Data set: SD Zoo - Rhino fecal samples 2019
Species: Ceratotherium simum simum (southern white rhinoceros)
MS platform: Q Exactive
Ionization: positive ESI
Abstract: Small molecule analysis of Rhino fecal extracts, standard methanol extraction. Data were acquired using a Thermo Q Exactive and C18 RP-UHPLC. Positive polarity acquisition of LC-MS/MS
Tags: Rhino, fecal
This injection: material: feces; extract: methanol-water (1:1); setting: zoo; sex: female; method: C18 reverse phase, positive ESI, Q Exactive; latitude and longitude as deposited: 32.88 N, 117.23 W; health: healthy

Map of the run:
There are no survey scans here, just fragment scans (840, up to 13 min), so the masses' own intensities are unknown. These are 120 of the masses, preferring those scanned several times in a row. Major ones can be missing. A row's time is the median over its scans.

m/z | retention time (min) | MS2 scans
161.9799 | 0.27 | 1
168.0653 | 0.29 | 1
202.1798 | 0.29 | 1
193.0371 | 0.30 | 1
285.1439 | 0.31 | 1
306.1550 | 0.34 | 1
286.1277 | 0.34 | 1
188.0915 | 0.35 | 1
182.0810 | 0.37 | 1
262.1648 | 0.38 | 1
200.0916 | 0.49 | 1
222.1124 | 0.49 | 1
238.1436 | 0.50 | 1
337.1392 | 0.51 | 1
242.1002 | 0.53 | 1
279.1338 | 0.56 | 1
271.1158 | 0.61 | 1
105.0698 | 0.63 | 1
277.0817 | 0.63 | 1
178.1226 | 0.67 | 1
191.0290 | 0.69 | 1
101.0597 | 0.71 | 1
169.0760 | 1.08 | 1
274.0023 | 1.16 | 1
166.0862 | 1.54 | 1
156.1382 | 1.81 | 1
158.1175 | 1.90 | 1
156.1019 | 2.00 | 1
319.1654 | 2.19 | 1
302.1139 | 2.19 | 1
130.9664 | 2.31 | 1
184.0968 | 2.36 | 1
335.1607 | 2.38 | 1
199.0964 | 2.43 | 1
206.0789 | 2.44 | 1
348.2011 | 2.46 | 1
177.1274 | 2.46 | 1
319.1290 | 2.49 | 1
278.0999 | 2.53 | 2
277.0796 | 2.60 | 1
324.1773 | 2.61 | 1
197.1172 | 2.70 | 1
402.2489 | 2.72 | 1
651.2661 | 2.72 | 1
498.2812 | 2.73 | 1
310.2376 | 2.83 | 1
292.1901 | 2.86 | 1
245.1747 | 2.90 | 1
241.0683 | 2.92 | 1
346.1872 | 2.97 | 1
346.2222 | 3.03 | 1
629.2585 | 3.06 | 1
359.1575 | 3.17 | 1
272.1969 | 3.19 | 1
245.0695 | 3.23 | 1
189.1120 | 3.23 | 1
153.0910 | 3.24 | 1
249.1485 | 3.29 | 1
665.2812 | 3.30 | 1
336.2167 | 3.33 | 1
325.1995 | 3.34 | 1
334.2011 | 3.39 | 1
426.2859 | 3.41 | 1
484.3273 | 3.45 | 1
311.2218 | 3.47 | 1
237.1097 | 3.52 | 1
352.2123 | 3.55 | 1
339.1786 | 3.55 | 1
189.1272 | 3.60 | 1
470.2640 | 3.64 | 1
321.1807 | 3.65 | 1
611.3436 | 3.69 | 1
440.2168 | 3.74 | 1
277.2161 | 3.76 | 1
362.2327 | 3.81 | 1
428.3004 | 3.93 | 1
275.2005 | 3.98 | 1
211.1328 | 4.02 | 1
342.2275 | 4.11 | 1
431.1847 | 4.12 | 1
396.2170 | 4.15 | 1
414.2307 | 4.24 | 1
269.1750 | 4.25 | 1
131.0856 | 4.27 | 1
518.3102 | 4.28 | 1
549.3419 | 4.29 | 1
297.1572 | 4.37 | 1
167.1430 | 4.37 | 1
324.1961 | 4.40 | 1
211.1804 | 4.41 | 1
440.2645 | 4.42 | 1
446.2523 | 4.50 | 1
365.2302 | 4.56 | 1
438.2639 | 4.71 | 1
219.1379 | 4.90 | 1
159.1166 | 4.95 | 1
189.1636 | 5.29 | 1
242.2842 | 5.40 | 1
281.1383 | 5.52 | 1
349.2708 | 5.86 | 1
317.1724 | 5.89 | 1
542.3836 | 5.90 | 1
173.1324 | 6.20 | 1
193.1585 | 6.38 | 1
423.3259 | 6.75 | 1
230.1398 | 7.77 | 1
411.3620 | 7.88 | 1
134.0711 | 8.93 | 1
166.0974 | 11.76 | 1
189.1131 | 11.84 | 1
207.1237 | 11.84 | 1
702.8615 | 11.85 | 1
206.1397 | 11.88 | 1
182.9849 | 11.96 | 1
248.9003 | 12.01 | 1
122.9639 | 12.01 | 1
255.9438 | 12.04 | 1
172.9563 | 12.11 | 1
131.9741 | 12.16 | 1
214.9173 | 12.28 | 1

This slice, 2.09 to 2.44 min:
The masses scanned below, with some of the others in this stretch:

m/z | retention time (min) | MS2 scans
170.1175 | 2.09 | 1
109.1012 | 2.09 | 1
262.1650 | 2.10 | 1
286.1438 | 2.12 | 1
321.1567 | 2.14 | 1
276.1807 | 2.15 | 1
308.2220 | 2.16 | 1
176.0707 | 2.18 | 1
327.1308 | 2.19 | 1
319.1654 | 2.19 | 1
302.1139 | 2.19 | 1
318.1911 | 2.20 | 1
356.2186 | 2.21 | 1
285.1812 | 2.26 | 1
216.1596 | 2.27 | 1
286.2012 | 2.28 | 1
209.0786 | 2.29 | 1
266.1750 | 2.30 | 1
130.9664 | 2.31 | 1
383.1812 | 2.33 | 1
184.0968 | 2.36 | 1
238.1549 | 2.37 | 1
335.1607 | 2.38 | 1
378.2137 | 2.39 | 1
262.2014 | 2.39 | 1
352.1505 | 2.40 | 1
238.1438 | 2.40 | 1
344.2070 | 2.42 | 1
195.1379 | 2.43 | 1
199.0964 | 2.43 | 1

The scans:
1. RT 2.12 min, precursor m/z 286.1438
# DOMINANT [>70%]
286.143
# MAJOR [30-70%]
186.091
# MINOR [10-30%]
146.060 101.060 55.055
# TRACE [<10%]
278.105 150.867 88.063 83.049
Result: Ion formula C17H20NO3+; adduct and structure open.
Peak formulas, by exact mass:
  286.143 = C17H20NO3+ precursor
  186.091 = C12H12NO+
  146.060 = C9H8NO+
  101.060 = C5H9O2+
  83.049 = C5H7O+
  55.055 = C4H7+

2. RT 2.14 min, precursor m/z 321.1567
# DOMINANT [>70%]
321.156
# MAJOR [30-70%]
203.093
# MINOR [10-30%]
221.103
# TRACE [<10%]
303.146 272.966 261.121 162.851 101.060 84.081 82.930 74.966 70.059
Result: C15H21N4O4+; most likely C15H20N4O4 as [M+H]+. No structure assigned.
Peak formulas, by exact mass:
  321.156 = C15H21N4O4+ precursor
  221.103 = C10H13N4O2+
  203.093 = C10H11N4O+
  101.060 = C5H9O2+
  84.081 = C5H10N+

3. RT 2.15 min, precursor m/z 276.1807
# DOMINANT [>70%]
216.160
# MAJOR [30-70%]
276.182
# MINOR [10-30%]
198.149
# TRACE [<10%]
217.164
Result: C13H26NO5+; most likely C13H25NO5 as [M+H]+. No structure assigned.
Peak formulas, by exact mass:
  276.182 = C13H26NO5+ precursor
  216.160 = C11H22NO3+ (loss of C2H4O2)
  198.149 = C11H20NO2+ (loss of C2H6O3)

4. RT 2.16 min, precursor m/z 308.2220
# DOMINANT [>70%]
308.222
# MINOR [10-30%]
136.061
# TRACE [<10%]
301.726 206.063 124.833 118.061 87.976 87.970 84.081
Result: Ion formula probably C18H30NO3+. This scan alone may not settle the call.

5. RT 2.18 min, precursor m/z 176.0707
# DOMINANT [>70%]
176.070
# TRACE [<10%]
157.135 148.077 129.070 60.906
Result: Ion formula probably C10H10NO2+. Another ion of the same compound would help confirm this.

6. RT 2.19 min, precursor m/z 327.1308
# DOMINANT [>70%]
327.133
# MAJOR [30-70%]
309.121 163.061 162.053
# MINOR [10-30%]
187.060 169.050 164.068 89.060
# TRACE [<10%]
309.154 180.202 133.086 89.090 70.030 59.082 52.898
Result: Losses from the precursor: H2O to 309.121. Fragments with one fitting formula: 133.086 C6H13O3+, 89.060 C4H9O2+. Often a marker: 89.060 (polyethylene glycol unit); isomers are possible. Formula candidates: C16H20N2NaO4+ 0.12.

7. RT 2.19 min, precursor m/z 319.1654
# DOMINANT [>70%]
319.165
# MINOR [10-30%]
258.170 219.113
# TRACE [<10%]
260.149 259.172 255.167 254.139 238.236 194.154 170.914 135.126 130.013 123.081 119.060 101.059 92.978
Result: Fragments with one fitting formula: 123.081 C8H11O+, 119.060 C7H7N2+, 101.059 C5H9O2+.

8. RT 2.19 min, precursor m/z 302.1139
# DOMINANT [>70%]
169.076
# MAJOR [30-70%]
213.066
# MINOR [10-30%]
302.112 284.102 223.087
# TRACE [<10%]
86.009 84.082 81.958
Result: Ion formula probably C15H16N3O4+.
Peak formulas, by exact mass:
  302.112 = C15H16N3O4+ precursor
  284.102 = C15H14N3O3+ (loss of H2O)
  223.087 = C14H11N2O+ (loss of CH5NO3)
  213.066 = C12H9N2O2+ (loss of C3H7NO2)
  169.076 = C11H9N2+
  84.082 = C5H10N+

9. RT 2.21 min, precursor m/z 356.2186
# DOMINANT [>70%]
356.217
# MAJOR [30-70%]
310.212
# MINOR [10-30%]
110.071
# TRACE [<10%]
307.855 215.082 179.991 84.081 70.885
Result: Losses from the precursor: CH2O2 to 310.212. Fragments with one fitting formula: 110.071 C5H8N3+, 84.081 C5H10N+. Often a marker: 110.071 (histidine immonium); isomers are possible. Formula candidates: C17H30N3O5+ 0.18.

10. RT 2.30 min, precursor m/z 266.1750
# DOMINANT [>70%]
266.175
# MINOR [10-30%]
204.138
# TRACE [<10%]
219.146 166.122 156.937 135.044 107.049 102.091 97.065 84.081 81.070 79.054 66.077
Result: Ion formula C15H24NO3+; adduct and structure open.
Peak formulas, by exact mass:
  266.175 = C15H24NO3+ precursor
  204.138 = C13H18NO+ (loss of C2H6O2)
  166.122 = C10H16NO+
  135.044 = C8H7O2+
  107.049 = C7H7O+
  102.091 = C5H12NO+
  97.065 = C6H9O+
  84.081 = C5H10N+
  81.070 = C6H9+
  79.054 = C6H7+

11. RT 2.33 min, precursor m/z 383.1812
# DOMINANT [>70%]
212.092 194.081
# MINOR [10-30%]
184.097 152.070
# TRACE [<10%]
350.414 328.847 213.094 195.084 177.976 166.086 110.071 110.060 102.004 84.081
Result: Formula candidates: C18H27N2O7+ 0.72. If C18H27N2O7+: fragments: 212.092 C10H14NO4+, 194.081 C10H12NO3+, 184.097 C9H14NO3+, 166.086 C9H12NO2+, 152.070 C8H10NO2+, 110.060 C6H8NO+, 84.081 C5H10N+.

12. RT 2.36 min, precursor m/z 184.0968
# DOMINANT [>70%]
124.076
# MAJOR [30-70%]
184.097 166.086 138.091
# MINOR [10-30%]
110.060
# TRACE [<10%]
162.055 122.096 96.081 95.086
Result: Ion formula C9H14NO3+; adduct and structure open.
Peak formulas, by exact mass:
  184.097 = C9H14NO3+ precursor
  166.086 = C9H12NO2+ (loss of H2O)
  138.091 = C8H12NO+ (loss of CH2O2)
  124.076 = C7H10NO+ (loss of C2H4O2)
  122.096 = C8H12N+ (loss of CH2O3)
  110.060 = C6H8NO+ (loss of C3H6O2)
  96.081 = C6H10N+ (loss of C3H4O3)

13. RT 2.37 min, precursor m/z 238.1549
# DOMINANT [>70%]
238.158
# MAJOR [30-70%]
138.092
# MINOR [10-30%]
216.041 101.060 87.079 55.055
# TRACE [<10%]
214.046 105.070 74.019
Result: Fragments with one fitting formula: 138.092 C8H12NO+, 105.070 C8H9+, 101.060 C5H9O2+, 55.055 C4H7+.

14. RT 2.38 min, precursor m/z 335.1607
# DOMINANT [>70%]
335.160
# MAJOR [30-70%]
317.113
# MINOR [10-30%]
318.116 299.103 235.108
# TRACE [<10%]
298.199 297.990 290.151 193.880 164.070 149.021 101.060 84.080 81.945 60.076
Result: Fragments with one fitting formula: 101.060 C5H9O2+, 84.080 C5H10N+.

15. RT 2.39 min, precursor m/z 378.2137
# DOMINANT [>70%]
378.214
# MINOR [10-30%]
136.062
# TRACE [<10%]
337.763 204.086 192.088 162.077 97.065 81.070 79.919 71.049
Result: Fragments with one fitting formula: 162.077 C7H8N5+, 136.062 C5H6N5+, 97.065 C6H9O+, 81.070 C6H9+, 71.049 C4H7O+. Often a marker: 136.062 (protonated adenine); isomers are possible. Formula candidates: C18H28N5O4+ 0.32.

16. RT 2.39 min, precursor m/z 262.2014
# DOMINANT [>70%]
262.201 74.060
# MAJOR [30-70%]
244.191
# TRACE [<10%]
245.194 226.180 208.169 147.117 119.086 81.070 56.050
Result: C13H28NO4+; most likely C13H27NO4 as [M+H]+. No structure assigned.
Peak formulas, by exact mass:
  262.201 = C13H28NO4+ precursor
  244.191 = C13H26NO3+ (loss of H2O)
  226.180 = C13H24NO2+ (loss of 2 H2O)
  147.117 = C11H15+
  81.070 = C6H9+
  74.060 = C3H8NO+
  56.050 = C3H6N+

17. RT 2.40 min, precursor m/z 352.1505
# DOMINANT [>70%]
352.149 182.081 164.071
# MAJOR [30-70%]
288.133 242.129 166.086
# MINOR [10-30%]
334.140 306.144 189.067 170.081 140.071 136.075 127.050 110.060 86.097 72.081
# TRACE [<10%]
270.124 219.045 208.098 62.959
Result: C16H22N3O6+; most likely C16H21N3O6 as [M+H]+. No structure assigned.
Peak formulas, by exact mass:
  352.149 = C16H22N3O6+ precursor
  334.140 = C16H20N3O5+ (loss of H2O)
  288.133 = C15H18N3O3+ (loss of CH2O2 + H2O)
  270.124 = C15H16N3O2+
  242.129 = C14H16N3O+
  208.098 = C11H14NO3+
  189.067 = C10H9N2O2+
  182.081 = C9H12NO3+
  170.081 = C8H12NO3+
  166.086 = C9H12NO2+
  164.071 = C9H10NO2+
  140.071 = C7H10NO2+
  136.075 = C8H10NO+
  127.050 = C5H7N2O2+
  110.060 = C6H8NO+
  86.097 = C5H12N+
  72.081 = C4H10N+

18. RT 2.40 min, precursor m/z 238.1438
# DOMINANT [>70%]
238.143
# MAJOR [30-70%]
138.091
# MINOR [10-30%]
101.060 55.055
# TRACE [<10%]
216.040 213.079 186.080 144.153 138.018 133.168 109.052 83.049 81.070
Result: Ion formula C13H20NO3+; adduct and structure open.
Candidates for C13H19NO3 [M+H]+, with the chance of each:
  5-hydroxy-N-[2-(4-hydroxyphenyl)ethyl]pentanamide, O=C(CCCCO)NCCc1ccc(O)cc1: 0.12
  7-Angelylretronecine, CC=C(C)C(=O)OC1CCN2CC=C(CO)C12: 0.07
  none of these: 0.81
Peak formulas, by exact mass:
  238.143 = C13H20NO3+ precursor
  138.091 = C8H12NO+
  138.018 = C6H4NO3+
  101.060 = C5H9O2+
  83.049 = C5H7O+
  55.055 = C4H7+

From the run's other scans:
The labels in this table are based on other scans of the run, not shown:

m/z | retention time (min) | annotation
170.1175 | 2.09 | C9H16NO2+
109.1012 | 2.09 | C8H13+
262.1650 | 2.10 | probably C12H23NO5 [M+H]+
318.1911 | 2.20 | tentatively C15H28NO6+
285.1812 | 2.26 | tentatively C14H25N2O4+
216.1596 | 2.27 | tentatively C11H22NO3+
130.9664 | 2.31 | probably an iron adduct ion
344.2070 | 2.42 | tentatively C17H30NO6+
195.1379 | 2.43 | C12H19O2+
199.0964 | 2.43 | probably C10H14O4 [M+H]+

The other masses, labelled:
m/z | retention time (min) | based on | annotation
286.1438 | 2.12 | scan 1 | C17H20NO3+
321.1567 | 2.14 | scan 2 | probably C15H20N4O4 [M+H]+
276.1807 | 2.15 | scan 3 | probably C13H25NO5 [M+H]+
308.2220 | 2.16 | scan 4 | tentatively C18H30NO3+
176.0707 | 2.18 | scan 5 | tentatively C10H10NO2+
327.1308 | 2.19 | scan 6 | unknown
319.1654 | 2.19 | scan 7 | unknown
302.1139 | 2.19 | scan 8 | tentatively C15H16N3O4+
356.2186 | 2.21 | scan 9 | unknown
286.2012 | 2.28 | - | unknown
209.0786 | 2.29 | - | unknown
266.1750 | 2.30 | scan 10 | C15H24NO3+
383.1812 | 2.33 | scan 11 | unknown
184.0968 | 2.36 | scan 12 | C9H14NO3+
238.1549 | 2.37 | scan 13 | unknown
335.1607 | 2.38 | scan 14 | unknown
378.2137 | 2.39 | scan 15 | unknown
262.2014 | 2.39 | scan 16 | probably C13H27NO4 [M+H]+
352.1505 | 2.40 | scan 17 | probably C16H21N3O6 [M+H]+
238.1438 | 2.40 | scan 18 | C13H20NO3+